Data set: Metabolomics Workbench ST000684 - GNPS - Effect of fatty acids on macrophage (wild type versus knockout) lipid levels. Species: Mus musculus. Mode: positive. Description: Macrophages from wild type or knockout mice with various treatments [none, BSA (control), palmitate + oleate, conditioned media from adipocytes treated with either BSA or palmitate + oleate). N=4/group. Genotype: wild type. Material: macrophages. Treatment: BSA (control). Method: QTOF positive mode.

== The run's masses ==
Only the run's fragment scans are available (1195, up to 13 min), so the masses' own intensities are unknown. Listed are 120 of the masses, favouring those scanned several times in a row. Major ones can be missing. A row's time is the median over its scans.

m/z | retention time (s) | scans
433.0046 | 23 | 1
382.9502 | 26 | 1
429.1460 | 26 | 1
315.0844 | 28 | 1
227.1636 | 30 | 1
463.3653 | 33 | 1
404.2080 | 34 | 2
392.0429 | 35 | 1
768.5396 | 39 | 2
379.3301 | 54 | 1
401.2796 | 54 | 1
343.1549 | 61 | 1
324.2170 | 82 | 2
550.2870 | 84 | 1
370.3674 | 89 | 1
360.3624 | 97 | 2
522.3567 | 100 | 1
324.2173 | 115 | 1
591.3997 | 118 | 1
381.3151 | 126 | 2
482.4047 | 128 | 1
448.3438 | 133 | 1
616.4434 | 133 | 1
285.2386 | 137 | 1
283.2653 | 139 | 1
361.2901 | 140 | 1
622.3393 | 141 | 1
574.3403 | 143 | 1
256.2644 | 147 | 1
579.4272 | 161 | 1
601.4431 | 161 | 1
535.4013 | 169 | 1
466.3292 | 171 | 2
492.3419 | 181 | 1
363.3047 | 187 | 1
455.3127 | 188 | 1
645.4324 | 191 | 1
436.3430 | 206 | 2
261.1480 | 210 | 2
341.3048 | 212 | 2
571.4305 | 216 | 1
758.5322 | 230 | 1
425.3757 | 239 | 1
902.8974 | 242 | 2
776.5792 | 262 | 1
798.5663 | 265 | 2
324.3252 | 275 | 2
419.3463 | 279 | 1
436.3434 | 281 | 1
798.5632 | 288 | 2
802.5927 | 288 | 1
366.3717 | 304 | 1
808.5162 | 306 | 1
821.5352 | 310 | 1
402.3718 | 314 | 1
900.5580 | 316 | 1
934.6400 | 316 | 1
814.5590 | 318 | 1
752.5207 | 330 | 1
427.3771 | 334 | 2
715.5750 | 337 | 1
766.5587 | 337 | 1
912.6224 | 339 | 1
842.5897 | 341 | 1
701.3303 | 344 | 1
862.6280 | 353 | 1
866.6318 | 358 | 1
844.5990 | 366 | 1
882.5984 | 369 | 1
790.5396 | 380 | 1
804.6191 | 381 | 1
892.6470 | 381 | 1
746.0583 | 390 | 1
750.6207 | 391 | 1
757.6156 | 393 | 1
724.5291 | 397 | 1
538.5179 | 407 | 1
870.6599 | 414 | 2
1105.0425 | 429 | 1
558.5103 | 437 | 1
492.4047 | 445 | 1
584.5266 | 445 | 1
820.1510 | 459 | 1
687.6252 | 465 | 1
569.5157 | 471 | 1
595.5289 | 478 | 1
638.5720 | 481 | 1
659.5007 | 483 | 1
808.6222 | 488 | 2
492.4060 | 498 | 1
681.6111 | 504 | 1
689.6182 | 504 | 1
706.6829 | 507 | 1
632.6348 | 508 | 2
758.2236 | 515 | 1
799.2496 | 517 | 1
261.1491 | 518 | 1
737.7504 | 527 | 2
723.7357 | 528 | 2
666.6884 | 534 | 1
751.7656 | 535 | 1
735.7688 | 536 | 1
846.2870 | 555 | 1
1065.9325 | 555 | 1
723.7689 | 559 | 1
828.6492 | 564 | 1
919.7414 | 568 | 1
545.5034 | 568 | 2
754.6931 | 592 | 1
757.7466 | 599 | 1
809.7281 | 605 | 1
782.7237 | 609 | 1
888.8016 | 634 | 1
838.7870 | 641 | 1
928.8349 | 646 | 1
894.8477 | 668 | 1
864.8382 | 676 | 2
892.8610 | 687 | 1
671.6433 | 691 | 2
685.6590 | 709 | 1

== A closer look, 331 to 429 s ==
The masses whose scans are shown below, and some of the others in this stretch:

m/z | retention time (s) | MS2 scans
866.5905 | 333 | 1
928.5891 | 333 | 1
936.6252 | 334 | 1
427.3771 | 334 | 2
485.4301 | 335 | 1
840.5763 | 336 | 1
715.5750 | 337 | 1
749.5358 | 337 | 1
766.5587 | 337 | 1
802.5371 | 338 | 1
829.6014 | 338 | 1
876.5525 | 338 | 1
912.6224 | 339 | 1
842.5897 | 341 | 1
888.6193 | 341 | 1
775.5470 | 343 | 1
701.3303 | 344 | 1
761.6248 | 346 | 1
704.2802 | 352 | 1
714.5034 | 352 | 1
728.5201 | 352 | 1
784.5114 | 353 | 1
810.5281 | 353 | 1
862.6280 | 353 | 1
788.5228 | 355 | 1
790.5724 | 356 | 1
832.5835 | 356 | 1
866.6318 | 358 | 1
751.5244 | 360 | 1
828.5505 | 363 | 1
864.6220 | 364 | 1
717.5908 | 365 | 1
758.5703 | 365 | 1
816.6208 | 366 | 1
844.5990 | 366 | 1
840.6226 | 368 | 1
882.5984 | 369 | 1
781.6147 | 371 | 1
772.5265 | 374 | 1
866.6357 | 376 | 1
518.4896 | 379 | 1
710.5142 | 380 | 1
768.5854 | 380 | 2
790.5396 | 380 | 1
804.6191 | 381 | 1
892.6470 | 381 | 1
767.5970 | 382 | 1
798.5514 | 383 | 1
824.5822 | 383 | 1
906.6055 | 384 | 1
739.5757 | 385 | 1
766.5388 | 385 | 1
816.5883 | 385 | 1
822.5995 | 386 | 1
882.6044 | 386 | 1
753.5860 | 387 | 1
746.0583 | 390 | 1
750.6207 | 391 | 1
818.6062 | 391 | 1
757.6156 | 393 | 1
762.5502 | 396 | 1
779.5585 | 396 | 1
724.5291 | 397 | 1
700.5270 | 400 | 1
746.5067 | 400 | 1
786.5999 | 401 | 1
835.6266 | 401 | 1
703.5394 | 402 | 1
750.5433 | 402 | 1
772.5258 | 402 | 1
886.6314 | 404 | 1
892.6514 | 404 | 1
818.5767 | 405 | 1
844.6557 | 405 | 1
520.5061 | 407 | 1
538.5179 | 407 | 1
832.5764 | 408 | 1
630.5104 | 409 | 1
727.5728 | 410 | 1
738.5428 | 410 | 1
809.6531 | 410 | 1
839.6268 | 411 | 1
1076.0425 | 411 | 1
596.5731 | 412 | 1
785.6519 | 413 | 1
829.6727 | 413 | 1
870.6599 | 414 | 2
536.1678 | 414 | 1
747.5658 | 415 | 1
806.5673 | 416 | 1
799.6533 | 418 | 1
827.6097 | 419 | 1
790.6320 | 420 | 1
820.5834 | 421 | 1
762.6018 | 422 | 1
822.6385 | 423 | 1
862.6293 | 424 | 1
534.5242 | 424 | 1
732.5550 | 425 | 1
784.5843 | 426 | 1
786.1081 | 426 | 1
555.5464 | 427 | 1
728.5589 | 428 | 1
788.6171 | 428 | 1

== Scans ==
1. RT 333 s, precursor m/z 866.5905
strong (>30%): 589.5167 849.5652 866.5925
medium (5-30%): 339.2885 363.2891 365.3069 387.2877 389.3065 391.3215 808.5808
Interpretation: Mass differences fit NH3 to 849.5652.

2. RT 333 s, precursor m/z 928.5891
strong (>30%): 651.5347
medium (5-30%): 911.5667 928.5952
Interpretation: A weak lead: PI 40:6, C49H83O13P, [M+NH4]+. A better scan would help confirm this. Estimated probability 0.53.
Assigned peaks: 928.5952 = precursor | 911.5667 = C49H84O13P+ loss of NH3

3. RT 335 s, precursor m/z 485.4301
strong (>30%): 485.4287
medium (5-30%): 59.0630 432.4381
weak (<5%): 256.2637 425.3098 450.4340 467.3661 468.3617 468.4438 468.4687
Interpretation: Best ion formula, uncertain: C28H57N2O4+. Another ion of the same compound would help confirm this.

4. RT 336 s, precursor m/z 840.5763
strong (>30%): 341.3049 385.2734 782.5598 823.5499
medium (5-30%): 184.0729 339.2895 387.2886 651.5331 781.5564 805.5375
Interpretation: Best ion formula, uncertain: C46H83NO10P+. Estimated probability 0.70.
Assigned peaks: 823.5499 = C46H80O10P+ loss of NH3 | 805.5375 = C46H78O9P+ loss of H2O + NH3 | 781.5564 = C44H80NO8P+• | 387.2886 = C25H39O3+ | 341.3049 = C21H41O3+ | 339.2895 = C21H39O3+ | 184.0729 = C5H15NO4P+

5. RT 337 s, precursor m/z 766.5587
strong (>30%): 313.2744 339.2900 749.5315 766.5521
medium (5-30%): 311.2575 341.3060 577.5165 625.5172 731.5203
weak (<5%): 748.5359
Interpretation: Mass differences fit NH3 to 749.5315, H2O + NH3 to 731.5203.

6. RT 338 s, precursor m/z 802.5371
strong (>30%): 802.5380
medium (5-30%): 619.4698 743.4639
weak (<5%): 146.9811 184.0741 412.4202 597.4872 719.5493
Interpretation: Likely the lipid PC 36:5 (C44H78NO8P, [M+Na]+). Estimated probability 0.86.
Assigned peaks: 802.5380 = precursor | 743.4639 = C41H69NaO8P+ loss of C3H9N

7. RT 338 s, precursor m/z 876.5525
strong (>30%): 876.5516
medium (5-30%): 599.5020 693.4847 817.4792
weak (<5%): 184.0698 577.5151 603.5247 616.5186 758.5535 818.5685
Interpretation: Ion C50H80NNaO8P+, likely [M+Na]+ of C50H80NO8P; structure open. Estimated probability 0.86. Class: Glycerophospholipids.
Assigned peaks: 876.5516 = precursor | 817.4792 = C47H71NaO8P+ loss of C3H9N

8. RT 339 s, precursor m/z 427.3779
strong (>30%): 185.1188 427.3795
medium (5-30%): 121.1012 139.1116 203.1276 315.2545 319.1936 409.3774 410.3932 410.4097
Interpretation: Ion formula C26H51O4+; adduct and structure open. A better scan would help confirm this.

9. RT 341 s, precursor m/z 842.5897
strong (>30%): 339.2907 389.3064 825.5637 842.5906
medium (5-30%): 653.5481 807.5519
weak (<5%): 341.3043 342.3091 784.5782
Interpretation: Best ion formula, uncertain: C46H85NO10P+.
Assigned peaks: 842.5906 = precursor | 825.5637 = C46H82O10P+ loss of NH3 | 807.5519 = C46H80O9P+ loss of H2O + NH3 | 389.3064 = C25H41O3+ | 339.2907 = C21H39O3+

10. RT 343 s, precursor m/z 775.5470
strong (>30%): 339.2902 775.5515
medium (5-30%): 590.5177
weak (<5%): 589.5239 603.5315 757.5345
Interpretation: Best ion formula, uncertain: C42H80O10P+.
Assigned peaks: 775.5515 = precursor | 603.5315 = C39H71O4+ | 339.2902 = C21H39O3+

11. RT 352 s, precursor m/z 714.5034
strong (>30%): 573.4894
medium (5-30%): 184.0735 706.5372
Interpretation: Best ion formula, uncertain: C39H73NO8P+. Estimated probability 0.78.
Assigned peaks: 573.4894 = C37H65O4+ | 184.0735 = C5H15NO4P+

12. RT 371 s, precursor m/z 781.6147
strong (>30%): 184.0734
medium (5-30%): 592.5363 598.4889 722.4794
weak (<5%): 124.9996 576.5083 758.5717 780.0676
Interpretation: Likely the lipid SM 40:4;O2 (C45H85N2O6P, [M+H]+). Estimated probability 0.78.
Assigned peaks: 184.0734 = C5H15NO4P+

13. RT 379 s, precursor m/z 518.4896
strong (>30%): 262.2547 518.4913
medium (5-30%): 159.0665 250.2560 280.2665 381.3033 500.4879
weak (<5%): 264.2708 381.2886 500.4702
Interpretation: Best ion formula, uncertain: C34H64NO2+. A better scan would help confirm this. Estimated probability 0.63.
Assigned peaks: 518.4913 = precursor | 262.2547 = C18H32N+

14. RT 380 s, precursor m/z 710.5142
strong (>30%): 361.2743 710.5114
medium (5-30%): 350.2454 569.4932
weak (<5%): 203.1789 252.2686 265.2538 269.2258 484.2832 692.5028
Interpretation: Best ion formula, uncertain: C40H73NO7P+.
Assigned peaks: 710.5114 = precursor | 692.5028 = C40H71NO6P+ loss of H2O | 569.4932 = C38H65O3+ | 484.2832 = C25H43NO6P+ | 361.2743 = C23H37O3+ | 252.2686 = C17H34N+ | 203.1789 = C15H23+

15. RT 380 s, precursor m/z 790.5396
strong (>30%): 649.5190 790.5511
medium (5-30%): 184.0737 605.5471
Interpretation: Best ion formula, uncertain: C45H77NO8P+. Estimated probability 0.89. Class: Glycerophospholipids.
Assigned peaks: 649.5190 = C43H69O4+ | 605.5471 = C39H73O4+ | 184.0737 = C5H15NO4P+

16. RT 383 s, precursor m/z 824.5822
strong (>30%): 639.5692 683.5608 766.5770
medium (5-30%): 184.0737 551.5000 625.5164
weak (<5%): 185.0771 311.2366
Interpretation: Best ion formula, uncertain: C46H83NO9P+. Estimated probability 0.74.
Assigned peaks: 766.5770 = C44H81NO7P+ loss of C2H2O2 | 683.5608 = C44H75O5+ | 639.5692 = C43H75O3+ | 551.5000 = C35H67O4+ | 184.0737 = C5H15NO4P+

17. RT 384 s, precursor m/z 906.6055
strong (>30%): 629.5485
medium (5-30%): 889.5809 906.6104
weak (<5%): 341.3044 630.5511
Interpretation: A weak lead: PI 38:3, C47H85O13P, [M+NH4]+. Estimated probability 0.50.
Assigned peaks: 906.6104 = precursor | 889.5809 = C47H86O13P+ loss of NH3 | 629.5485 = C41H73O4+ | 341.3044 = C21H41O3+

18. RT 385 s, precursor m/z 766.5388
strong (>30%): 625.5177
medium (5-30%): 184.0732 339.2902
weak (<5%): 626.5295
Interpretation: Ion formula C43H77NO8P+; adduct and structure open.

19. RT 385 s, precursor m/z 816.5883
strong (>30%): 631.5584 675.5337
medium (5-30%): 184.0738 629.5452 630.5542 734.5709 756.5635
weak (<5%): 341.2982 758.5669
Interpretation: Best ion formula, uncertain: C48H83NO7P+. A better scan would help confirm this. Estimated probability 0.74.
Assigned peaks: 630.5542 = C37H77NO4P+ | 184.0738 = C5H15NO4P+

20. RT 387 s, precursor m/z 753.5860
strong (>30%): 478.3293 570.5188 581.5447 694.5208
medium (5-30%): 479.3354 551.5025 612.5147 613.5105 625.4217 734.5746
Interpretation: Likely the lipid SM 36:1;O2 (C41H83N2O6P, [M+Na]+). A better scan would help confirm this. Estimated probability 0.84.

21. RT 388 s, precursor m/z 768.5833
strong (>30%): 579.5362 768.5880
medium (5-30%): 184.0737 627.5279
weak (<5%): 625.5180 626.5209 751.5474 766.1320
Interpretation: Best ion formula, uncertain: C44H81NO7P+. What was isolated is the M+2 isotope of that ion. Estimated probability 0.51.

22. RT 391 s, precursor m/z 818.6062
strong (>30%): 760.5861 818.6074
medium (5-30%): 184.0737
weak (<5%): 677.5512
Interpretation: Best ion formula, uncertain: C48H85NO7P+. A better scan would help confirm this.

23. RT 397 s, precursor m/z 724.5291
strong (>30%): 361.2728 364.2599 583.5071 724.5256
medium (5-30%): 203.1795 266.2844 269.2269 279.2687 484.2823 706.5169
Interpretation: A weak lead: PE O-36:5, C41H74NO7P, [M+H]+. Estimated probability 0.58.
Assigned peaks: 724.5256 = precursor | 706.5169 = C41H73NO6P+ loss of H2O | 583.5071 = C39H67O3+ | 484.2823 = C25H43NO6P+ | 364.2599 = C18H39NO4P+ | 361.2728 = C23H37O3+ | 279.2687 = C19H35O+ | 269.2269 = C20H29+ | 266.2844 = C18H36N+ | 203.1795 = C15H23+

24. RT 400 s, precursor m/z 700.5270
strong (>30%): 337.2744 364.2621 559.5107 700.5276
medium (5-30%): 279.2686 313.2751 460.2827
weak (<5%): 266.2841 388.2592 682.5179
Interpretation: A weak lead: PE O-34:3, C39H74NO7P, [M+H]+. Estimated probability 0.58.
Assigned peaks: 700.5276 = precursor | 682.5179 = C39H73NO6P+ loss of H2O | 559.5107 = C37H67O3+ | 460.2827 = C23H43NO6P+ | 388.2592 = C20H39NO4P+ | 337.2744 = C21H37O3+ | 313.2751 = C19H37O3+ | 279.2686 = C19H35O+ | 266.2841 = C18H36N+

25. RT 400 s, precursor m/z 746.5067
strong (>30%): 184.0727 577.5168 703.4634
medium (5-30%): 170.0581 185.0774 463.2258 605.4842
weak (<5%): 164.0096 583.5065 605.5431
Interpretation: Appears at about the same time as scan 23, and the two masses fit one molecule, C41H74NO7P, as [M+H]+ there and [M+Na]+ here. The ion is then C41H74NNaO7P+.
Assigned peaks: 703.4634 = C39H69NaO7P+ loss of C2H5N

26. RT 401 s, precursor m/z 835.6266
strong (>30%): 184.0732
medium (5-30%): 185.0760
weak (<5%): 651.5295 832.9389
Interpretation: Ion C48H88N2O7P+, likely [M+NH4]+ of C48H84NO7P; structure open. Estimated probability 0.84.
Assigned peaks: 184.0732 = C5H15NO4P+

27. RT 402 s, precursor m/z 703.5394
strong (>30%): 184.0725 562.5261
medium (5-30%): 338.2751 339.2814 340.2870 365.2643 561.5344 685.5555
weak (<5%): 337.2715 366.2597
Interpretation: Best ion formula, uncertain: C38H76N2O7P+. Estimated probability 0.83.
Assigned peaks: 184.0725 = C5H15NO4P+

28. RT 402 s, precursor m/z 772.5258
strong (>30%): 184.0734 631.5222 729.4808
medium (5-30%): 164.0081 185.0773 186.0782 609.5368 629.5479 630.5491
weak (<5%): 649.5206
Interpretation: Ion C43H76NNaO7P+, likely [M+Na]+ of C43H76NO7P; structure open. Estimated probability 0.75. Class: Glycerophospholipids.
Assigned peaks: 729.4808 = C41H71NaO7P+ loss of C2H5N | 609.5368 = C38H74O3P+ | 164.0081 = C2H8NNaO4P+

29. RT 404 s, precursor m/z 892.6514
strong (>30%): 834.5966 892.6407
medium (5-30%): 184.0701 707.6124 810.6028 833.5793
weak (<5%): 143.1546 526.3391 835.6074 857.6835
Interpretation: Mass differences fit C3H9N to 833.5793. Small ions: 143.1546 C8H19N2+.

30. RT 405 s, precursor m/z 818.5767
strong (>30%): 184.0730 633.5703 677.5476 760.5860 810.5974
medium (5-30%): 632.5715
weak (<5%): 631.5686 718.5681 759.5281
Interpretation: Best ion formula, uncertain: C47H81NO8P+. A better scan would help confirm this.

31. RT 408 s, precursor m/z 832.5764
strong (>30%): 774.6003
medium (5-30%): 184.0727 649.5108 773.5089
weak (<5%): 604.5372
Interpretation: Best ion formula, uncertain: C46H84NNaO8P+. A better scan would help confirm this.

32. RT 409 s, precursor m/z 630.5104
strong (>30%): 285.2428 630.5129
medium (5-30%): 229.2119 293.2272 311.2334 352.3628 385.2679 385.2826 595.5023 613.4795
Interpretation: Best ion formula, uncertain: C39H68NO5+.
Assigned peaks: 630.5129 = precursor | 613.4795 = C39H65O5+ loss of NH3 | 293.2272 = C22H29+ | 285.2428 = C17H33O3+

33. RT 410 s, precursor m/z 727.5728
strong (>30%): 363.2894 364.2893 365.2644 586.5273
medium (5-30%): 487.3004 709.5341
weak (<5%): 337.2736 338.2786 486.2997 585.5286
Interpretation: The ion at 364.2893 would be the monomer if this is a proton-bound dimer. Formula candidates: C39H81N2NaO6P+ 0.13.

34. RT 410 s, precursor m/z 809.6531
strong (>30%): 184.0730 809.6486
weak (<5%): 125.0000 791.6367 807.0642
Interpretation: Ion C47H90N2O6P+, likely [M+H]+ of C47H89N2O6P; structure open. Estimated probability 0.83.
Assigned peaks: 809.6486 = precursor | 184.0730 = C5H15NO4P+

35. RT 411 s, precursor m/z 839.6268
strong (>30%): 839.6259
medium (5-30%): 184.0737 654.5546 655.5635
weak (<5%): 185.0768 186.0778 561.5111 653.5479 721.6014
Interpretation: Best ion formula, uncertain: C47H88N2O8P+.

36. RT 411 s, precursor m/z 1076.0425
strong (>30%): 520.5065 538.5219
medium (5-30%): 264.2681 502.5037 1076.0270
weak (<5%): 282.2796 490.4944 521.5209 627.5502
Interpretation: Ion formula C68H135N2O6+; adduct and structure open. Much of the strong signal is not assigned to this ion.

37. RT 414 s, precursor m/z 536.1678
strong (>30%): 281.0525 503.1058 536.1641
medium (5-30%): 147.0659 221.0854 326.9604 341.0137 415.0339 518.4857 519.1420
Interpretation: Likely siloxane background ion. Estimated probability 0.95.

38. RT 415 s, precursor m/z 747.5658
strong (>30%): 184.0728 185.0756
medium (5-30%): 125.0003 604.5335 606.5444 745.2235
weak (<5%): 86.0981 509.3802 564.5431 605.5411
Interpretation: Formula candidates: C40H80N2O8P+ 0.18. Mass differences fit C2H8NO4P to 606.5444.

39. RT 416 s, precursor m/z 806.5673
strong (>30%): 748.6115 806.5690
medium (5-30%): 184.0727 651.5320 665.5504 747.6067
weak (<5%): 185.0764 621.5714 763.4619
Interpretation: Best ion formula, uncertain: C44H82NNaO8P+. This spectrum alone may not be enough to confirm it.

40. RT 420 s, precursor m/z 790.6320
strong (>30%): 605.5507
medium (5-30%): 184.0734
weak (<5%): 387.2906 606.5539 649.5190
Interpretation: Best ion formula, uncertain: C44H89NO8P+. Estimated probability 0.86. Class: Glycerophospholipids. A better scan would help confirm this.
Assigned peaks: 649.5190 = C36H74O7P+ | 605.5507 = C39H73O4+ | 184.0734 = C5H15NO4P+

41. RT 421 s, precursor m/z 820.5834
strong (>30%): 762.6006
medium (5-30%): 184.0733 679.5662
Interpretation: Best ion formula, uncertain: C47H83NO8P+. A better scan would help confirm this.

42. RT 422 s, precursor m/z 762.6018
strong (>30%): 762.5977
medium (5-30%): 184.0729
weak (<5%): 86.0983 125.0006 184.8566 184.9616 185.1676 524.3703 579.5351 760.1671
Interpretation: Level 3: PC 34:0 | C42H84NO8P | [M+H]+.
Assigned peaks: 762.5977 = precursor | 524.3703 = C26H55NO7P+ | 184.0729 = C5H15NO4P+ | 125.0006 = C2H6O4P+

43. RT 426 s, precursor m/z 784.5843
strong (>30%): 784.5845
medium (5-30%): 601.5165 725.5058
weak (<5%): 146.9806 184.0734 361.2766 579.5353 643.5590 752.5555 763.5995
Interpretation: Elutes with scan 42, and the two masses fit one molecule, C42H84NO8P, as [M+H]+ there and [M+Na]+ here. That would make the ion C42H84NNaO8P+.
Assigned peaks: 784.5845 = precursor | 752.5555 = C41H80NNaO7P+ loss of CH4O | 725.5058 = C39H75NaO8P+ loss of C3H9N

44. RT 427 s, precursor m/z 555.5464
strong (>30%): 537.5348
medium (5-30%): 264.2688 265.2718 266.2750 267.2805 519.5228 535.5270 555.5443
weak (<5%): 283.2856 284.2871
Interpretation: Formula candidates: C34H71N2O3+ 0.93. The first would be C34H70N2O3 as [M+H]+. Assuming C34H71N2O3+: fragments: 537.5348 C34H69N2O2+, 519.5228 C34H67N2O+, 264.2688 C18H34N+. Mass differences fit H2O to 537.5348.

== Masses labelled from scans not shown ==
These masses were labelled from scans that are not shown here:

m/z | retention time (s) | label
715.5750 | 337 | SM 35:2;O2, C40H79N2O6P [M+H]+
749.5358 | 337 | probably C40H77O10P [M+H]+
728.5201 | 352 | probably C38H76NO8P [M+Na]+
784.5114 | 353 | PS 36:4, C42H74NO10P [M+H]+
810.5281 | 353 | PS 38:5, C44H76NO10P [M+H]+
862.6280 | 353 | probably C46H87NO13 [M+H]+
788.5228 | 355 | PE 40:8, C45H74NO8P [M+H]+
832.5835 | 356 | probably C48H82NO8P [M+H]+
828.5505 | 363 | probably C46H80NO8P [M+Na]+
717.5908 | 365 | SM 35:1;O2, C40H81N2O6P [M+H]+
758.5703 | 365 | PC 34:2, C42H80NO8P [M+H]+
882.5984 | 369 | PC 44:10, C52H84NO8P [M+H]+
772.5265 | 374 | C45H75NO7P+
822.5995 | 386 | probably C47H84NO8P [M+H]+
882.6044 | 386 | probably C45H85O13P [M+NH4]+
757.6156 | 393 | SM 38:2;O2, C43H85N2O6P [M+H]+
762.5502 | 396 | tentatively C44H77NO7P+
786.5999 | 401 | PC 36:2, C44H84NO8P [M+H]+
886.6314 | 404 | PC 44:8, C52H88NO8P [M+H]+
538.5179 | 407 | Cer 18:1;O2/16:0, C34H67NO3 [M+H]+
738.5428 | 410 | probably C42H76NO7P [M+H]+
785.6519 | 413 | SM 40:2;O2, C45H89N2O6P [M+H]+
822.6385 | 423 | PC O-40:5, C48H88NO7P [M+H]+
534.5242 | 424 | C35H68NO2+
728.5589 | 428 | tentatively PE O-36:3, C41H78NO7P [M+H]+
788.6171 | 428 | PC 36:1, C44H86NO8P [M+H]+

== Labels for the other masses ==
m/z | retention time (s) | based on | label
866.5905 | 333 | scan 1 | unknown
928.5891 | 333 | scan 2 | tentatively PI 40:6, C49H83O13P [M+NH4]+
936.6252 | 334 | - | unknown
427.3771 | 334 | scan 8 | probably C26H51O4+
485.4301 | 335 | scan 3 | tentatively C28H57N2O4+
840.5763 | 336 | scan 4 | tentatively C46H83NO10P+
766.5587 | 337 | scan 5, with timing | probably [M+NH4]+ of the molecule that gives 749.5358 (C40H77O10P)
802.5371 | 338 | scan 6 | likely PC 36:5, C44H78NO8P [M+Na]+
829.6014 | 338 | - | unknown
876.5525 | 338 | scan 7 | probably C50H80NO8P [M+Na]+
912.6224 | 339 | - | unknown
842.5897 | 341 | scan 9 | tentatively C46H85NO10P+
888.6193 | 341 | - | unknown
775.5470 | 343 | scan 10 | tentatively C42H80O10P+
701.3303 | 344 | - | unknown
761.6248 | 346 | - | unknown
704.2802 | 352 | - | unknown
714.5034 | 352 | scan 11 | tentatively C39H73NO8P+
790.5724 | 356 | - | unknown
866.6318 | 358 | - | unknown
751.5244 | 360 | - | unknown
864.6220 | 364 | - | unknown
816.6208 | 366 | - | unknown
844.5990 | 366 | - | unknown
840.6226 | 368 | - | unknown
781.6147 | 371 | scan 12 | likely SM 40:4;O2, C45H85N2O6P [M+H]+
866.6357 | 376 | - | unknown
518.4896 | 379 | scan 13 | tentatively C34H64NO2+
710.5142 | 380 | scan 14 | tentatively C40H73NO7P+
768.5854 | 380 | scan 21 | perhaps an isotope peak of C44H81NO7P+
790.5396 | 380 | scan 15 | tentatively C45H77NO8P+
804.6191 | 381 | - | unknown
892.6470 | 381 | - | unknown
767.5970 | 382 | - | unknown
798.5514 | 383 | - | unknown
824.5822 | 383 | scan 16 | tentatively C46H83NO9P+
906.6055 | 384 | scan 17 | tentatively PI 38:3, C47H85O13P [M+NH4]+
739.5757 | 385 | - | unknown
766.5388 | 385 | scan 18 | probably C43H77NO8P+
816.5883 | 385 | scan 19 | tentatively C48H83NO7P+
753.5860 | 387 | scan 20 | likely SM 36:1;O2, C41H83N2O6P [M+Na]+
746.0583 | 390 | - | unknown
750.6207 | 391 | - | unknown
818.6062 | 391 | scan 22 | tentatively C48H85NO7P+
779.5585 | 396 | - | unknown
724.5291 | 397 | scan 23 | tentatively PE O-36:5, C41H74NO7P [M+H]+
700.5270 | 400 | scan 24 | tentatively PE O-34:3, C39H74NO7P [M+H]+
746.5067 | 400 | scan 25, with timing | probably [M+Na]+ of the molecule that gives 724.5291 (tentatively PE O-36:5)
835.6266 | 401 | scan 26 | probably C48H84NO7P [M+NH4]+
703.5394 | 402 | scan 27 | tentatively C38H76N2O7P+
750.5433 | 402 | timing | probably [M+H]+ of the molecule that gives 772.5258 (C43H76NO7P)
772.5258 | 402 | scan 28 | probably C43H76NO7P [M+Na]+
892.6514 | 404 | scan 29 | unknown
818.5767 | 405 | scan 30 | tentatively C47H81NO8P+
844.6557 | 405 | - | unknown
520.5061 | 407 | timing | probably [M+H-H2O]+ of the molecule that gives 538.5179 (Cer 18:1;O2/16:0)
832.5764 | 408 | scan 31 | tentatively C46H84NNaO8P+
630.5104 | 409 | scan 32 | tentatively C39H68NO5+
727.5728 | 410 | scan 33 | unknown
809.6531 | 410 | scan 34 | probably C47H89N2O6P [M+H]+
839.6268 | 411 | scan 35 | tentatively C47H88N2O8P+
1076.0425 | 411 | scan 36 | probably C68H135N2O6+ (the spectrum may be mixed)
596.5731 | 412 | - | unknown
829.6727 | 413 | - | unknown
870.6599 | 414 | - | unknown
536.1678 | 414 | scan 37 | probably a siloxane background ion
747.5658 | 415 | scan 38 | unknown
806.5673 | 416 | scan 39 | tentatively C44H82NNaO8P+
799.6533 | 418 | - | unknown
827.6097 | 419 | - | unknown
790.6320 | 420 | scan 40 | tentatively C44H89NO8P+
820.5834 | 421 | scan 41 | tentatively C47H83NO8P+
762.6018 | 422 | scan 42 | PC 34:0, C42H84NO8P [M+H]+
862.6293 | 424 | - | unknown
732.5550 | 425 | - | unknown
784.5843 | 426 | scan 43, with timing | probably [M+Na]+ of the molecule that gives 762.6018 (PC 34:0)
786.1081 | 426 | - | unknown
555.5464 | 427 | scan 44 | unknown

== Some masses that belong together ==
- At 337 s, 2 masses probably come from one molecule, C40H77O10P: 749.5358 [M+H]+ and 766.5587 [M+NH4]+.
- At 397 s, 2 masses probably come from one molecule, tentatively PE O-36:5 (C41H74NO7P): 724.5291 [M+H]+ and 746.5067 [M+Na]+.
- At 402 s, 2 masses probably come from one molecule, C43H76NO7P: 772.5258 [M+Na]+ and 750.5433 [M+H]+.
- At 407 s, 2 masses probably come from one molecule, Cer 18:1;O2/16:0 (C34H67NO3): 538.5179 [M+H]+ and 520.5061 [M+H-H2O]+.
- At 422 s, 2 masses probably come from one molecule, PC 34:0 (C42H84NO8P): 762.6018 [M+H]+ and 784.5843 [M+Na]+.